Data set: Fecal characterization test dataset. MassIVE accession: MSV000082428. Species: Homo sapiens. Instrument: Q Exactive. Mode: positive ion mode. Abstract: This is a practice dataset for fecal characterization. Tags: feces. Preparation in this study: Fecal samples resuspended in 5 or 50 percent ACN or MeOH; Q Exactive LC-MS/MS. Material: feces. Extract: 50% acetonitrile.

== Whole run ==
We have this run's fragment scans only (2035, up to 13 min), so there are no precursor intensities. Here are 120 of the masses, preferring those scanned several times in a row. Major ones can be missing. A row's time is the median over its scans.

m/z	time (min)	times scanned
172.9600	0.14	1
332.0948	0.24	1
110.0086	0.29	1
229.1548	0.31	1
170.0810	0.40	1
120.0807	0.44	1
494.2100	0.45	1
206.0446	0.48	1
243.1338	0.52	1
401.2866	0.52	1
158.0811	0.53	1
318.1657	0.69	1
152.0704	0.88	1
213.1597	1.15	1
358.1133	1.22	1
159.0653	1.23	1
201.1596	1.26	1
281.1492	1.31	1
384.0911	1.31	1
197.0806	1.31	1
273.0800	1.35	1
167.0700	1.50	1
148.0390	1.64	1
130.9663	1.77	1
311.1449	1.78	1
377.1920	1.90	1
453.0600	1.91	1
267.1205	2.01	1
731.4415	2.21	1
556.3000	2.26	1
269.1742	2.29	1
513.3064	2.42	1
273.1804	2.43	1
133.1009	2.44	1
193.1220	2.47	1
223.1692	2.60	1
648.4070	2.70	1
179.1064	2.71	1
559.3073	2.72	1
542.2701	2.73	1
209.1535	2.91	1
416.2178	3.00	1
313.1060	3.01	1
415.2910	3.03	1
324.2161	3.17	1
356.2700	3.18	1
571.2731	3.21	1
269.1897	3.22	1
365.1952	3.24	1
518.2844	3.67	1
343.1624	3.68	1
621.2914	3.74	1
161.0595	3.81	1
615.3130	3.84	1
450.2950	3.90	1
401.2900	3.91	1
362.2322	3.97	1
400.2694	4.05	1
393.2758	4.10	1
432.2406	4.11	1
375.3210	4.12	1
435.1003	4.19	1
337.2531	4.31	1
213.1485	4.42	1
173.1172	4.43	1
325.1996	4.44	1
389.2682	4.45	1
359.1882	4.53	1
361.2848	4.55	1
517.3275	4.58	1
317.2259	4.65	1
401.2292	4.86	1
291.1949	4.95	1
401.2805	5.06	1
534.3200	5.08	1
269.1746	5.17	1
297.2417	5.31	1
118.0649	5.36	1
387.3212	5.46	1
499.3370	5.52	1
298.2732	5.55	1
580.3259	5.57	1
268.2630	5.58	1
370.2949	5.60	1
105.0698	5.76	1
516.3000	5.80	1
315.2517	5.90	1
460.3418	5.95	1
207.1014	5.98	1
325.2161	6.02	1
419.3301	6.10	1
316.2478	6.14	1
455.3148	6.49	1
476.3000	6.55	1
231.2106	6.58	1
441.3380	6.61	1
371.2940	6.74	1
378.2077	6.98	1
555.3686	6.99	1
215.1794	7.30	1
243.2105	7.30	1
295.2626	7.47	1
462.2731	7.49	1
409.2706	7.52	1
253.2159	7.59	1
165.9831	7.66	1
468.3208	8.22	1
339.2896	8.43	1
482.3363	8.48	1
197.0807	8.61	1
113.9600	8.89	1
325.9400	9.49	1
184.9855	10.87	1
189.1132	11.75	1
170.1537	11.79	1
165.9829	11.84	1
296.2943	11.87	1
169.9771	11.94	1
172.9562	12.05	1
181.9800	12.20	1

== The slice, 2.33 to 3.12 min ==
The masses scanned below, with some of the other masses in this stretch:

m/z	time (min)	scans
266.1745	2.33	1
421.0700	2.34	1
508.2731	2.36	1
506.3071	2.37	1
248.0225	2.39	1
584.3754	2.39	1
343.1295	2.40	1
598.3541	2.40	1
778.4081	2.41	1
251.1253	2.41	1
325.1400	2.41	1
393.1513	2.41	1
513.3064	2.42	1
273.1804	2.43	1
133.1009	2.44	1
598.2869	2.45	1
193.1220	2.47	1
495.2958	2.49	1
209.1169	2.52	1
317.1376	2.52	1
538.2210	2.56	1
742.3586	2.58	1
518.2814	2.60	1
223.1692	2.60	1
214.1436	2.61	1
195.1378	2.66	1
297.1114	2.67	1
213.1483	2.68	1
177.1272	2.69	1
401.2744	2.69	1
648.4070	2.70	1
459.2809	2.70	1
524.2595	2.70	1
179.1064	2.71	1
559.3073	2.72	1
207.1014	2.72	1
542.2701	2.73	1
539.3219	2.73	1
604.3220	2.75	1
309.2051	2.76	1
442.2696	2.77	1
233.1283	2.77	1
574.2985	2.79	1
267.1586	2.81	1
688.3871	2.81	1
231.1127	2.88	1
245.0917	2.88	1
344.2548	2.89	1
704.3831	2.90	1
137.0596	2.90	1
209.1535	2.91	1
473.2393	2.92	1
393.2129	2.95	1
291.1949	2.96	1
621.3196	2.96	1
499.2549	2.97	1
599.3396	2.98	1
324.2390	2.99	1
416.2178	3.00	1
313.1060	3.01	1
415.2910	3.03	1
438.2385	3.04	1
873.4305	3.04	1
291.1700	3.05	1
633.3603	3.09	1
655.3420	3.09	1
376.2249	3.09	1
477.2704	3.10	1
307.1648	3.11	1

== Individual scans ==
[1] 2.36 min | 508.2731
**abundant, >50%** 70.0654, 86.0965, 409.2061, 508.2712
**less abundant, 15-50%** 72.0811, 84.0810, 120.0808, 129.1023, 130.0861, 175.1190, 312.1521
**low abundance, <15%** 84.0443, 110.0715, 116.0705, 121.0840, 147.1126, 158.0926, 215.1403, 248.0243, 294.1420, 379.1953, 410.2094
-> C22H39N5NaO7+; most likely C22H39N5O7 as [M+Na]+. No structure assigned. A better scan would help confirm this.
Fragment ions:
m/z 70.0654 C4H8N+
m/z 72.0811 C4H10N+
m/z 84.0443 C4H6NO+
m/z 84.0810 C5H10N+
m/z 86.0965 C5H12N+
m/z 110.0715 C5H8N3+
m/z 116.0705 C5H10NO2+
m/z 120.0808 C8H10N+
m/z 129.1023 C6H13N2O+
m/z 130.0861 C6H12NO2+
m/z 147.1126 C6H15N2O2+
m/z 158.0926 C6H12N3O2+
m/z 175.1190 C6H15N4O2+
m/z 215.1403 C13H20NaO+
m/z 379.1953 C16H28N4NaO5+
m/z 409.2061 C17H30N4NaO6+ (loss of C5H9NO)
m/z 508.2712 precursor

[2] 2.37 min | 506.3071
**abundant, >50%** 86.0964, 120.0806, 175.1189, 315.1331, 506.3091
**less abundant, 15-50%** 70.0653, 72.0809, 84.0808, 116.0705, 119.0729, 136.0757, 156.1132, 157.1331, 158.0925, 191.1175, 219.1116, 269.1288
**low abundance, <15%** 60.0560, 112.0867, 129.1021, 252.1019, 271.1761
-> Low-mass fragments fit 158.0925 C6H12N3O2+, 156.1132 C7H14N3O+, 136.0757 C8H10NO+, 129.1021 C6H13N2O+, 120.0806 C8H10N+, 116.0705 C5H10NO2+, 112.0867 C5H10N3+, 86.0964 C5H12N+, 84.0808 C5H10N+, 72.0809 C4H10N+, 70.0653 C4H8N+.

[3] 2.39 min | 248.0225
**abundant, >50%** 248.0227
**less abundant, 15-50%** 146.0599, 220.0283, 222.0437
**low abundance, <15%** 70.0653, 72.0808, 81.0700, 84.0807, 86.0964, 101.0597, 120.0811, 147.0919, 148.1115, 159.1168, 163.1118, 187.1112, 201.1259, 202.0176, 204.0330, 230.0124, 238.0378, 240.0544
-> Reads as calcium adduct ion (CaC10H10NO4+).

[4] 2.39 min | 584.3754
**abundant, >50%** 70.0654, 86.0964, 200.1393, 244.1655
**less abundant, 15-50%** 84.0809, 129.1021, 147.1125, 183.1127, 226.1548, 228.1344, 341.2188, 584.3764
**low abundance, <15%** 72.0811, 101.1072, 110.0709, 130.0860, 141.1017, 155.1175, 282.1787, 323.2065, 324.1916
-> Low-mass fragments fit 155.1175 C8H15N2O+, 147.1125 C6H15N2O2+, 129.1021 C6H13N2O+, 110.0709 C5H8N3+, 86.0964 C5H12N+, 84.0809 C5H10N+, 70.0654 C4H8N+. Candidate ion formulas, none certain: C27H50N7O7+ 0.09.

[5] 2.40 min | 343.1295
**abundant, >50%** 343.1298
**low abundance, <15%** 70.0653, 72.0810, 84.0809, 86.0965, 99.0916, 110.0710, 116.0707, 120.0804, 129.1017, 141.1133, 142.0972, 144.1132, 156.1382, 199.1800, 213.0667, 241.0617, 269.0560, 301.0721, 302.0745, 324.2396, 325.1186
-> Neutral losses: H2O to 325.1186. Low-mass fragments fit 144.1132 C6H14N3O+, 142.0972 C6H12N3O+, 141.1133 C6H13N4+, 120.0804 C8H10N+, 116.0707 C5H10NO2+, 110.0710 C5H8N3+, 99.0916 C5H11N2+, 86.0965 C5H12N+, 84.0809 C5H10N+, 72.0810 C4H10N+, 70.0653 C4H8N+.

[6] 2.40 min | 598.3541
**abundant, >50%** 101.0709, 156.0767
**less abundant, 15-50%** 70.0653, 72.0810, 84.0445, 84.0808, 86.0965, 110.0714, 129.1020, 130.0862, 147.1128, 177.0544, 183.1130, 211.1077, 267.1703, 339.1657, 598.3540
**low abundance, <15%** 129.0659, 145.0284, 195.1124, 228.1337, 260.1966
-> Low-mass fragments fit 156.0767 C6H10N3O2+, 147.1128 C6H15N2O2+, 130.0862 C6H12NO2+, 129.1020 C6H13N2O+, 129.0659 C5H9N2O2+, 110.0714 C5H8N3+, 101.0709 C4H9N2O+, 86.0965 C5H12N+, 84.0808 C5H10N+, 84.0445 C4H6NO+, 72.0810 C4H10N+, 70.0653 C4H8N+.

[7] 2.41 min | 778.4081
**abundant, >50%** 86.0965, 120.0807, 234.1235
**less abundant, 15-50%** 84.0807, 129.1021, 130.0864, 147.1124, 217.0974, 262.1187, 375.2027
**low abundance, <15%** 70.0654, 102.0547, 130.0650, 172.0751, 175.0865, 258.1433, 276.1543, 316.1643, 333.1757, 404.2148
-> Ion formula probably C35H56N9O11+.
Fragment ions:
m/z 70.0654 C4H8N+
m/z 84.0807 C5H10N+
m/z 86.0965 C5H12N+
m/z 102.0547 C4H8NO2+
m/z 120.0807 C8H10N+
m/z 129.1021 C6H13N2O+
m/z 130.0650 C9H8N+
m/z 130.0864 C6H12NO2+
m/z 147.1124 C6H15N2O2+
m/z 172.0751 C11H10NO+
m/z 175.0865 C10H11N2O+
m/z 217.0974 C12H13N2O2+
m/z 234.1235 C12H16N3O2+
m/z 262.1187 C13H16N3O3+

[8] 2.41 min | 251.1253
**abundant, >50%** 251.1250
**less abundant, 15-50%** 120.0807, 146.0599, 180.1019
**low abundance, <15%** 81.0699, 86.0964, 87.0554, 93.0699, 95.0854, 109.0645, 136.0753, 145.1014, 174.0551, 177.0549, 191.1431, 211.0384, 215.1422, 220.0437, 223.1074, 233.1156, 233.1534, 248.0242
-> Neutral losses: H2O to 233.1156. Low-mass fragments fit 120.0807 C8H10N+, 109.0645 C7H9O+, 95.0854 C7H11+, 93.0699 C7H9+, 87.0554 C3H7N2O+, 86.0964 C5H12N+, 81.0699 C6H9+.

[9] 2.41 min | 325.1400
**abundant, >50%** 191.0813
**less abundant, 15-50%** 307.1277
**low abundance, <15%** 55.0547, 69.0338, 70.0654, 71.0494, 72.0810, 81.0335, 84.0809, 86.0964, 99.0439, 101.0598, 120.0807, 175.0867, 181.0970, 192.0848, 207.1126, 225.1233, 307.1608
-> Likely Quinoxalinedione + 2Methyl +, Cc1cc2[nH]c(=O)c(=O)n(CC(O)C(O)C(O)CO)c2cc1C (C15H20N2O6, [M+H]+). Likely class: Diazanaphthalenes.
Possible structures for C15H20N2O6 [M+H]+ (probability):
Quinoxalinedione + 2Methyl +, Cc1cc2[nH]c(=O)c(=O)n(CC(O)C(O)C(O)CO)c2cc1C: 0.80
other: 0.20
Fragment ions:
m/z 55.0547 C4H7+
m/z 69.0338 C4H5O+
m/z 70.0654 C4H8N+
m/z 71.0494 C4H7O+
m/z 72.0810 C4H10N+
m/z 81.0335 C5H5O+
m/z 84.0809 C5H10N+
m/z 86.0964 C5H12N+
m/z 99.0439 C5H7O2+
m/z 101.0598 C5H9O2+
m/z 120.0807 C8H10N+
m/z 175.0867 C10H11N2O+
m/z 181.0970 C9H13N2O2+
m/z 191.0813 C10H11N2O2+ (piece *n1c(=O)c(=O)[nH]c2cc(C)c(C)cc21)
m/z 207.1126 C11H15N2O2+
m/z 225.1233 C11H17N2O3+
m/z 307.1277 C15H19N2O5+ (loss of H2O)

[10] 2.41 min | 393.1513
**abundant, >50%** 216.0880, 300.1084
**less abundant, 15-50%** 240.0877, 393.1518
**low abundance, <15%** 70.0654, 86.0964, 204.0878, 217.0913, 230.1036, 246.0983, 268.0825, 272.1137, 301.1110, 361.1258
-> [M+H]+ of C16H20N6O6; best candidate, uncertain: COC(=O)NC(C(=O)OC)C(O)Cc1c(C)nc2n(C)c3nc[nH]c3c(=O)n12.
Possible structures for C16H20N6O6 [M+H]+ (probability):
COC(=O)NC(C(=O)OC)C(O)Cc1c(C)nc2n(C)c3nc[nH]c3c(=O)n12: 0.67
COC(=O)NC(CC(O)c1c(C)nc2n(C)c3nc[nH]c3c(=O)n12)C(=O)OC (in silico): 0.03
other: 0.30
Fragment ions:
m/z 70.0654 C4H8N+
m/z 86.0964 C5H12N+
m/z 204.0878 C9H10N5O+
m/z 216.0880 C10H10N5O+
m/z 230.1036 C11H12N5O+
m/z 240.0877 C12H10N5O+
m/z 246.0983 C11H12N5O2+
m/z 300.1084 C14H14N5O3+ (loss of C2H7NO3)
m/z 361.1258 C15H17N6O5+ (loss of CH4O)
m/z 393.1518 precursor

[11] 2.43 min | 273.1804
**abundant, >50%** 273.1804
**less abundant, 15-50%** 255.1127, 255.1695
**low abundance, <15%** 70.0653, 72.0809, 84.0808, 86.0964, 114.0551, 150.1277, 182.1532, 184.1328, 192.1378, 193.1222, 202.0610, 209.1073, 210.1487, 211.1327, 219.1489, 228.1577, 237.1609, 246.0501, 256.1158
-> Ion formula probably C13H25N2O4+. A better scan would help confirm this.
Fragment ions:
m/z 70.0653 C4H8N+
m/z 72.0809 C4H10N+
m/z 84.0808 C5H10N+
m/z 86.0964 C5H12N+
m/z 114.0551 C5H8NO2+
m/z 150.1277 C10H16N+
m/z 182.1532 C11H20NO+ (loss of C2H5NO3)
m/z 184.1328 C10H18NO2+ (loss of C3H7NO2)
m/z 192.1378 C12H18NO+
m/z 193.1222 C12H17O2+
m/z 210.1487 C12H20NO2+ (loss of CH5NO2)
m/z 211.1327 C12H19O3+ (loss of CH6N2O)
m/z 219.1489 C13H19N2O+ (loss of 3 H2O)
m/z 255.1695 C13H23N2O3+ (loss of H2O)
m/z 273.1804 precursor

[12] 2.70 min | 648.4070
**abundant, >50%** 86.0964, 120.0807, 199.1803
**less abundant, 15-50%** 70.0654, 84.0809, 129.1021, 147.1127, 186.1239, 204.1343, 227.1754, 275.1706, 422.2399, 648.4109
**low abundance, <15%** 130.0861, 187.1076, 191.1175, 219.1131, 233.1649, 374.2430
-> [M+H]+ of C32H53N7O7; a weak lead is CCC(C)C(NC(=O)C(N)CC(C)C)C(=O)NC(Cc1ccccc1)C(=O)NC(C)C(=O)NCC(=O)NC(CCCCN)C(=O)O or something close to it.
Fragment ions:
m/z 70.0654 C4H8N+
m/z 84.0809 C5H10N+
m/z 86.0964 C5H12N+
m/z 120.0807 C8H10N+
m/z 129.1021 C6H13N2O+
m/z 130.0861 C6H12NO2+
m/z 147.1127 C6H15N2O2+
m/z 186.1239 C8H16N3O2+
m/z 187.1076 C8H15N2O3+
m/z 191.1175 C11H15N2O+
m/z 199.1803 C11H23N2O+
m/z 204.1343 C8H18N3O3+
m/z 219.1131 C12H15N2O2+
m/z 227.1754 C12H23N2O2+
m/z 233.1649 C14H21N2O+
m/z 275.1706 C11H23N4O4+
m/z 374.2430 C21H32N3O3+
m/z 422.2399 C20H32N5O5+
m/z 648.4109 precursor

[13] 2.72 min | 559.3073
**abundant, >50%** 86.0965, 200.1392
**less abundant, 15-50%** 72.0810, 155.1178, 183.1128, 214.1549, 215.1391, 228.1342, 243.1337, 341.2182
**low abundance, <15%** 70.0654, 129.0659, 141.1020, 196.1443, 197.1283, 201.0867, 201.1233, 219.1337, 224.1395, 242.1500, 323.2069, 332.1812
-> C24H43N6O9+; most likely C24H42N6O9 as [M+H]+. No structure assigned.
Fragment ions:
m/z 70.0654 C4H8N+
m/z 72.0810 C4H10N+
m/z 86.0965 C5H12N+
m/z 129.0659 C5H9N2O2+
m/z 141.1020 C7H13N2O+
m/z 155.1178 C8H15N2O+
m/z 183.1128 C9H15N2O2+
m/z 196.1443 C10H18N3O+
m/z 197.1283 C10H17N2O2+
m/z 200.1392 C9H18N3O2+
m/z 201.0867 C8H13N2O4+
m/z 201.1233 C9H17N2O3+
m/z 214.1549 C10H20N3O2+
m/z 215.1391 C10H19N2O3+
m/z 219.1337 C9H19N2O4+
m/z 224.1395 C11H18N3O2+
m/z 228.1342 C10H18N3O3+
m/z 242.1500 C11H20N3O3+
m/z 243.1337 C11H19N2O4+
m/z 332.1812 C14H26N3O6+

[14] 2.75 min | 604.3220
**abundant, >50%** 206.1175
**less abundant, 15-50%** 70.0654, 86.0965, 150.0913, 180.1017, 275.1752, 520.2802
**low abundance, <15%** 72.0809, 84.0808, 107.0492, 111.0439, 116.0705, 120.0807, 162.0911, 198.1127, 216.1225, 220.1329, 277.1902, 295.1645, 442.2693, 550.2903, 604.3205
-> Ion formula probably C31H46N3O9+.
Possible structures for C31H45N3O9 [M+H]+ (probability):
O=C(CCc1ccc(O)cc1)NCCCN(CCCCNCC(=O)C(O)C(O)C(O)CO)C(=O)CCc1ccc(O)cc1 (in silico): 0.14
other: 0.86
Fragment ions:
m/z 70.0654 C4H8N+
m/z 72.0809 C4H10N+
m/z 84.0808 C5H10N+
m/z 86.0965 C5H12N+
m/z 107.0492 C7H7O+
m/z 111.0439 C6H7O2+
m/z 116.0705 C5H10NO2+
m/z 120.0807 C8H10N+
m/z 150.0913 C9H12NO+
m/z 162.0911 C10H12NO+
m/z 180.1017 C10H14NO2+
m/z 198.1127 C10H16NO3+
m/z 206.1175 C12H16NO2+
m/z 216.1225 C10H18NO4+
m/z 220.1329 C13H18NO2+
m/z 275.1752 C16H23N2O2+
m/z 277.1902 C16H25N2O2+
m/z 295.1645 C15H23N2O4+
m/z 442.2693 C25H36N3O4+
m/z 520.2802 C30H38N3O5+
m/z 550.2903 C31H40N3O6+ (loss of 3 H2O)
m/z 604.3205 precursor

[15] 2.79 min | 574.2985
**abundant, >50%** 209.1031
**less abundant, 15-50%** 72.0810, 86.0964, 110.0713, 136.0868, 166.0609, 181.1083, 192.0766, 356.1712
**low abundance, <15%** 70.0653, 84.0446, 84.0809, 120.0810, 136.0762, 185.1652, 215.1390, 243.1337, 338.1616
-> Low-mass fragments fit 136.0868 C7H10N3+, 120.0810 C8H10N+, 110.0713 C5H8N3+, 86.0964 C5H12N+, 84.0809 C5H10N+, 84.0446 C4H6NO+, 72.0810 C4H10N+, 70.0653 C4H8N+.

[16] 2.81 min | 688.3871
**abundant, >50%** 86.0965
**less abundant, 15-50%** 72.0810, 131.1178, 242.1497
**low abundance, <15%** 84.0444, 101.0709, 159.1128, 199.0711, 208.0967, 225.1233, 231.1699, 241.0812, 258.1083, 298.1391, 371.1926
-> C30H54N7O11+; most likely C30H53N7O11 as [M+H]+. No structure assigned.
Fragment ions:
m/z 72.0810 C4H10N+
m/z 84.0444 C4H6NO+
m/z 86.0965 C5H12N+
m/z 101.0709 C4H9N2O+
m/z 131.1178 C6H15N2O+
m/z 159.1128 C7H15N2O2+
m/z 199.0711 C8H11N2O4+
m/z 208.0967 C11H14NO3+
m/z 225.1233 C11H17N2O3+
m/z 231.1699 C11H23N2O3+
m/z 241.0812 C10H13N2O5+
m/z 242.1497 C11H20N3O3+
m/z 258.1083 C10H16N3O5+
m/z 298.1391 C13H20N3O5+

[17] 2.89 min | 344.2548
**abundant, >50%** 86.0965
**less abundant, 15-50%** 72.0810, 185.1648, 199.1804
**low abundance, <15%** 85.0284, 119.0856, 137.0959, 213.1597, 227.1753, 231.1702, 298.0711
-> C17H34N3O4+; most likely C17H33N3O4 as [M+H]+. No structure assigned. Likely class: Polypeptides.
Possible structures for C17H33N3O4 [M+H]+ (probability):
Val-Ile-Ile, CCC(C)C(NC(=O)C(NC(=O)C(N)C(C)C)C(C)CC)C(=O)O: 0.06
Val-Ile-Leu, CCC(C)C(NC(=O)C(N)C(C)C)C(=O)NC(CC(C)C)C(=O)O: 0.04
Val-Leu-Ile, CCC(C)C(NC(=O)C(CC(C)C)NC(=O)C(N)C(C)C)C(=O)O: 0.03
other: 0.87
Fragment ions:
m/z 72.0810 C4H10N+
m/z 85.0284 C4H5O2+
m/z 86.0965 C5H12N+
m/z 119.0856 C9H11+
m/z 137.0959 C9H13O+
m/z 185.1648 C10H21N2O+
m/z 199.1804 C11H23N2O+
m/z 213.1597 C11H21N2O2+
m/z 227.1753 C12H23N2O2+
m/z 231.1702 C11H23N2O3+

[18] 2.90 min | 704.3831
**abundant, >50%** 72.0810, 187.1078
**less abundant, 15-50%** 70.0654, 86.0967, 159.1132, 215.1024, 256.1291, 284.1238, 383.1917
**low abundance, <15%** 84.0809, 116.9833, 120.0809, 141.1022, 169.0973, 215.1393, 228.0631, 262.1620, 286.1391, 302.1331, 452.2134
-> Low-mass fragments fit 169.0973 C8H13N2O2+, 159.1132 C7H15N2O2+, 141.1022 C7H13N2O+, 120.0809 C8H10N+, 86.0967 C5H12N+, 72.0810 C4H10N+, 70.0654 C4H8N+.

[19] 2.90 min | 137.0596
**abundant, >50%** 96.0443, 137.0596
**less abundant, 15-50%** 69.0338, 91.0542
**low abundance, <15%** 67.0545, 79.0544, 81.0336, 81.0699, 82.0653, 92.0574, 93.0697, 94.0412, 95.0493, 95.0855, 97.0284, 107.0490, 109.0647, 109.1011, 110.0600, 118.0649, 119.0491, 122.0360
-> C8H9O2+; most likely C8H8O2 as [M+H]+. No structure assigned.
Possible structures for C8H8O2 [M+H]+ (probability):
Benzyl formate, O=COCc1ccccc1: 0.22
4-(2-Furanyl)-3-buten-2-one, CC(=O)C=Cc1ccco1: 0.13
3-(3-methylfuran-2-yl)prop-2-enal, Cc1ccoc1C=CC=O: 0.10
other: 0.55
Fragment ions:
m/z 67.0545 C5H7+ (loss of C3H2O2)
m/z 69.0338 C4H5O+ (loss of C4H4O)
m/z 79.0544 C6H7+ (loss of C2H2O2)
m/z 81.0336 C5H5O+ (loss of C3H4O)
m/z 81.0699 C6H9+ (loss of C2O2)
m/z 91.0542 C7H7+ (loss of CH2O2)
m/z 93.0697 C7H9+ (loss of CO2)
m/z 95.0493 C6H7O+ (loss of C2H2O)
m/z 97.0284 C5H5O2+ (loss of C3H4)
m/z 107.0490 C7H7O+ (loss of CH2O)
m/z 109.0647 C7H9O+ (loss of CO)
m/z 119.0491 C8H7O+ (loss of H2O)
m/z 122.0360 C7H6O2+•
m/z 137.0596 precursor

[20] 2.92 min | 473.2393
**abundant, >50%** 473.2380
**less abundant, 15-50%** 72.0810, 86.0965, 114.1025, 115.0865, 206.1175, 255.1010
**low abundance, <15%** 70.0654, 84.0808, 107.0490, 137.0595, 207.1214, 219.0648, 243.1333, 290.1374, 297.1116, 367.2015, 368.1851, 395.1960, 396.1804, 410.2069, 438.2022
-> Neutral losses: H2O + NH3 to 438.2022. Low-mass fragments fit 115.0865 C5H11N2O+, 114.1025 C5H12N3+, 107.0490 C7H7O+, 86.0965 C5H12N+, 84.0808 C5H10N+, 72.0810 C4H10N+, 70.0654 C4H8N+. Candidate ion formulas, none certain: C24H33N4O6+ 0.31.

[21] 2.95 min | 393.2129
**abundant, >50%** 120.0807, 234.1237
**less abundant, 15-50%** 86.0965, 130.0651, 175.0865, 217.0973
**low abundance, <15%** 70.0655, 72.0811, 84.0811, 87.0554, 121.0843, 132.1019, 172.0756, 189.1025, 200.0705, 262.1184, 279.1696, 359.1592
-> [M+H]+ of C19H28N4O5; a weak lead is Asn-Phe-Leu, CC(C)CC(NC(=O)C(Cc1ccccc1)NC(=O)C(N)CC(N)=O)C(=O)O or something close to it. Likely class: Polypeptides.
Possible structures for C19H28N4O5 [M+H]+ (probability):
Asn-Phe-Leu, CC(C)CC(NC(=O)C(Cc1ccccc1)NC(=O)C(N)CC(N)=O)C(=O)O: 0.32
Asn-Phe-Ile, CCC(C)C(NC(=O)C(Cc1ccccc1)NC(=O)C(N)CC(N)=O)C(=O)O: 0.09
other: 0.59
Fragment ions:
m/z 70.0655 C4H8N+
m/z 72.0811 C4H10N+
m/z 84.0811 C5H10N+
m/z 86.0965 C5H12N+
m/z 87.0554 C3H7N2O+
m/z 120.0807 C8H10N+
m/z 130.0651 C9H8N+
m/z 132.1019 C6H14NO2+
m/z 172.0756 C11H10NO+
m/z 175.0865 C10H11N2O+
m/z 189.1025 C11H13N2O+
m/z 200.0705 C12H10NO2+
m/z 217.0973 C12H13N2O2+
m/z 234.1237 C12H16N3O2+
m/z 262.1184 C13H16N3O3+
m/z 279.1696 C15H23N2O3+

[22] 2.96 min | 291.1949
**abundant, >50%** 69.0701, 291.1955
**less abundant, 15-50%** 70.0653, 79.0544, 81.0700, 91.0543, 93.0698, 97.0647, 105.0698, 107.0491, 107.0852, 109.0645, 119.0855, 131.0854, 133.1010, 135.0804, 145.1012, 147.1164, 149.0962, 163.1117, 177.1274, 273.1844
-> Neutral losses: H2O to 273.1844. Low-mass fragments fit 163.1117 C11H15O+, 149.0962 C10H13O+, 147.1164 C11H15+, 145.1012 C11H13+, 135.0804 C9H11O+, 133.1010 C10H13+, 131.0854 C10H11+, 119.0855 C9H11+, 109.0645 C7H9O+, 107.0852 C8H11+, 107.0491 C7H7O+, 105.0698 C8H9+, 97.0647 C6H9O+, 93.0698 C7H9+, 91.0543 C7H7+, 81.0700 C6H9+, 79.0544 C6H7+, 70.0653 C4H8N+, 69.0701 C5H9+.

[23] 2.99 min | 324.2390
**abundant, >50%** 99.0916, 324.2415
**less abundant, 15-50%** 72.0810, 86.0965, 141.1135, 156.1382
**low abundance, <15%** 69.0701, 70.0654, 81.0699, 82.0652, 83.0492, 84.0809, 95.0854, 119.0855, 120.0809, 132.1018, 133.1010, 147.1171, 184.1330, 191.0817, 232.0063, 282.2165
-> Low-mass fragments fit 141.1135 C6H13N4+, 133.1010 C10H13+, 132.1018 C6H14NO2+, 120.0809 C8H10N+, 119.0855 C9H11+, 99.0916 C5H11N2+, 95.0854 C7H11+, 86.0965 C5H12N+, 84.0809 C5H10N+, 83.0492 C5H7O+, 82.0652 C5H8N+, 81.0699 C6H9+, 72.0810 C4H10N+, 70.0654 C4H8N+, 69.0701 C5H9+. Candidate ion formulas, none certain: C16H30N5O2+ 0.30.

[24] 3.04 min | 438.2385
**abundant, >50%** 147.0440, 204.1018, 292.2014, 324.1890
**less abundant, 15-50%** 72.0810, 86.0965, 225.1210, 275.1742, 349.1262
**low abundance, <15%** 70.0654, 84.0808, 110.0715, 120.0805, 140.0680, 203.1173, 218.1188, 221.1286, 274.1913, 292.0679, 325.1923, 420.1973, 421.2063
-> Likely Dicoumaroyl Spermidine, O=C(C=Cc1ccc(O)cc1)NCCCCNCCCNC(=O)C=Cc1ccc(O)cc1 or a close isomer (C25H31N3O4, [M+H]+).
Possible structures for C25H31N3O4 [M+H]+ (probability):
Dicoumaroyl Spermidine, O=C(C=Cc1ccc(O)cc1)NCCCCNCCCNC(=O)C=Cc1ccc(O)cc1: 0.37
O=C1CC(c2ccc(O)cc2)NCCCN(C(=O)C=Cc2ccc(O)cc2)CCCCN1: 0.12
other: 0.51
Fragment ions:
m/z 70.0654 C4H8N+
m/z 72.0810 C4H10N+
m/z 84.0808 C5H10N+
m/z 86.0965 C5H12N+
m/z 110.0715 C5H8N3+
m/z 120.0805 C8H10N+
m/z 147.0440 C9H7O2+
m/z 203.1173 C12H15N2O+
m/z 204.1018 C12H14NO2+
m/z 221.1286 C12H17N2O2+
m/z 274.1913 C16H24N3O+
m/z 292.2014 C16H26N3O2+

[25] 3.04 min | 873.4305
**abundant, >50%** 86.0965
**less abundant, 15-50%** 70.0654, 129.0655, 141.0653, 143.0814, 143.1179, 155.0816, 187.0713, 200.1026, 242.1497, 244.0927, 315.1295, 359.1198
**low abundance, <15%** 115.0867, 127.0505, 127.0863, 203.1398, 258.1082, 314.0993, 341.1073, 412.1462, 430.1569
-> Low-mass fragments fit 155.0816 C7H11N2O2+, 143.1179 C7H15N2O+, 143.0814 C6H11N2O2+, 141.0653 C6H9N2O2+, 129.0655 C5H9N2O2+, 127.0863 C6H11N2O+, 127.0505 C5H7N2O2+, 115.0867 C5H11N2O+, 86.0965 C5H12N+, 70.0654 C4H8N+.

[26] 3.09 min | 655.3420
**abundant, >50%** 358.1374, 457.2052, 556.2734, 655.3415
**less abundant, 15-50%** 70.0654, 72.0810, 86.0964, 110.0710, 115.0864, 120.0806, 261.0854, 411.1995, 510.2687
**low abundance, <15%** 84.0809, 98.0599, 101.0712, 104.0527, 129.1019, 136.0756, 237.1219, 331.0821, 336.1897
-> Ion formula probably C31H48N6NaO8+.
Fragment ions:
m/z 70.0654 C4H8N+
m/z 72.0810 C4H10N+
m/z 84.0809 C5H10N+
m/z 86.0964 C5H12N+
m/z 98.0599 C5H8NO+
m/z 101.0712 C4H9N2O+
m/z 110.0710 C5H8N3+
m/z 115.0864 C5H11N2O+
m/z 120.0806 C8H10N+
m/z 129.1019 C6H13N2O+
m/z 136.0756 C8H10NO+
m/z 336.1897 C15H27N3NaO4+
m/z 358.1374 C16H21N3NaO5+
m/z 510.2687 C25H37N5NaO5+
m/z 556.2734 C26H39N5NaO7+ (loss of C5H9NO)
m/z 655.3415 precursor

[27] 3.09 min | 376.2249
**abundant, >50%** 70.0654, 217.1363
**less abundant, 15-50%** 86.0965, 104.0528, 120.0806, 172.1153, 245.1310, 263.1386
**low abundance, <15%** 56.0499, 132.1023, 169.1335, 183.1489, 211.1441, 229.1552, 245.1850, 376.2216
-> C20H30N3O4+; most likely C20H29N3O4 as [M+H]+. No structure assigned.
Fragment ions:
m/z 56.0499 C3H6N+
m/z 70.0654 C4H8N+
m/z 86.0965 C5H12N+
m/z 120.0806 C8H10N+
m/z 132.1023 C6H14NO2+
m/z 169.1335 C9H17N2O+
m/z 183.1489 C10H19N2O+
m/z 211.1441 C11H19N2O2+
m/z 229.1552 C11H21N2O3+
m/z 245.1850 C12H25N2O3+
m/z 263.1386 C14H19N2O3+
m/z 376.2216 precursor

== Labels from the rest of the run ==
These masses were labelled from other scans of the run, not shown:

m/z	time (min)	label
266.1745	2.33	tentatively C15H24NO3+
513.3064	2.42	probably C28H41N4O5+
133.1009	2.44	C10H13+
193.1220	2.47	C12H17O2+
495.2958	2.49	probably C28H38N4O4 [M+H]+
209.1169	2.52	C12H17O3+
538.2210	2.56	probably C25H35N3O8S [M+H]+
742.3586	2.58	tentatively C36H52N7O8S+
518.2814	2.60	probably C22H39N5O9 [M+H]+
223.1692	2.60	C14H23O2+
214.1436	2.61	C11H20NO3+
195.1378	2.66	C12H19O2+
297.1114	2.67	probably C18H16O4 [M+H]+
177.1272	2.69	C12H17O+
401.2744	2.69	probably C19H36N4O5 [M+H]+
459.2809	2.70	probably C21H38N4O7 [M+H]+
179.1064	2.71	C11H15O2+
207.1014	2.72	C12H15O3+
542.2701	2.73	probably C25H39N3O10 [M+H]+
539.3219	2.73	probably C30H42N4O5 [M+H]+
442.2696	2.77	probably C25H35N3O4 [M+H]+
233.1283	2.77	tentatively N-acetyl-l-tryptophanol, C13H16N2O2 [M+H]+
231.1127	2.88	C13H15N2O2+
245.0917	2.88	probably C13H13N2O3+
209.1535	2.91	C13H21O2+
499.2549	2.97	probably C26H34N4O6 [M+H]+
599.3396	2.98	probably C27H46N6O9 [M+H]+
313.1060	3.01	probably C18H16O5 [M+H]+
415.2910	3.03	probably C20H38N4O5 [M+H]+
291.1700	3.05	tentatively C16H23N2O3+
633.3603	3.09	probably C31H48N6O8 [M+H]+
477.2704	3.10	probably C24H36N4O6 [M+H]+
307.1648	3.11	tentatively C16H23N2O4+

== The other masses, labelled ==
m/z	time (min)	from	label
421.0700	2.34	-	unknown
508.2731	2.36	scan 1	probably C22H39N5O7 [M+Na]+
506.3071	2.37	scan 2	unknown
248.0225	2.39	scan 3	probably a calcium adduct ion
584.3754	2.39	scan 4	unknown
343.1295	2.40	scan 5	unknown
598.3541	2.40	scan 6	unknown
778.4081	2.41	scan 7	tentatively C35H56N9O11+
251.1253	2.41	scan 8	unknown
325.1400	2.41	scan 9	likely Quinoxalinedione + 2Methyl +, C15H20N2O6 [M+H]+
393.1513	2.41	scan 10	tentatively COC(=O)NC(C(=O)OC)C(O)Cc1c(C)nc2n(C)c3nc[nH]c3c(=O)n12, C16H20N6O6 [M+H]+
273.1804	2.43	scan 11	tentatively C13H25N2O4+
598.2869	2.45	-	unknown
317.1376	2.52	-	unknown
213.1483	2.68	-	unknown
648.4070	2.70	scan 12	tentatively CCC(C)C(NC(=O)C(N)CC(C)C)C(=O)NC(Cc1ccccc1)C(=O)NC(C)C(=O)NCC(=O)NC(CCCCN)C(=O)O or an isomer, C32H53N7O7 [M+H]+
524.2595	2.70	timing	probably [M+H-H2O]+ of the molecule that gives 542.2701 (C25H39N3O10)
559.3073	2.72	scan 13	probably C24H42N6O9 [M+H]+
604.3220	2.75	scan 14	tentatively C31H46N3O9+
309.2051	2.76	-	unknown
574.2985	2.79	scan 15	unknown
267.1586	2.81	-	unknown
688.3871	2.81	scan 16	probably C30H53N7O11 [M+H]+
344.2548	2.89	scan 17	probably C17H33N3O4 [M+H]+
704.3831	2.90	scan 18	unknown
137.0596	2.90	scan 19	probably C8H8O2 [M+H]+
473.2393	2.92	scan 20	unknown
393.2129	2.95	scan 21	tentatively Asn-Phe-Leu or an isomer, C19H28N4O5 [M+H]+
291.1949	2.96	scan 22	unknown
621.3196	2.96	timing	probably [M+Na]+ of the molecule that gives 599.3396 (C27H46N6O9)
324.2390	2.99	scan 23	unknown
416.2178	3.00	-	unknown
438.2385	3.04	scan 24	likely Dicoumaroyl Spermidine or an isomer, C25H31N3O4 [M+H]+
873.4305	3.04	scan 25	unknown
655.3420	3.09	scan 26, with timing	probably [M+Na]+ of the molecule that gives 633.3603 (C31H48N6O8)
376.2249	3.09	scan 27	probably C20H29N3O4 [M+H]+

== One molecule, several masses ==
- At 2.73 min, 2 masses probably come from one molecule, C25H39N3O10: 542.2701 [M+H]+ and 524.2595 [M+H-H2O]+.
- At 2.98 min, 2 masses probably come from one molecule, C27H46N6O9: 599.3396 [M+H]+ and 621.3196 [M+Na]+.
- At 3.09 min, 2 masses probably come from one molecule, C31H48N6O8: 633.3603 [M+H]+ and 655.3420 [M+Na]+.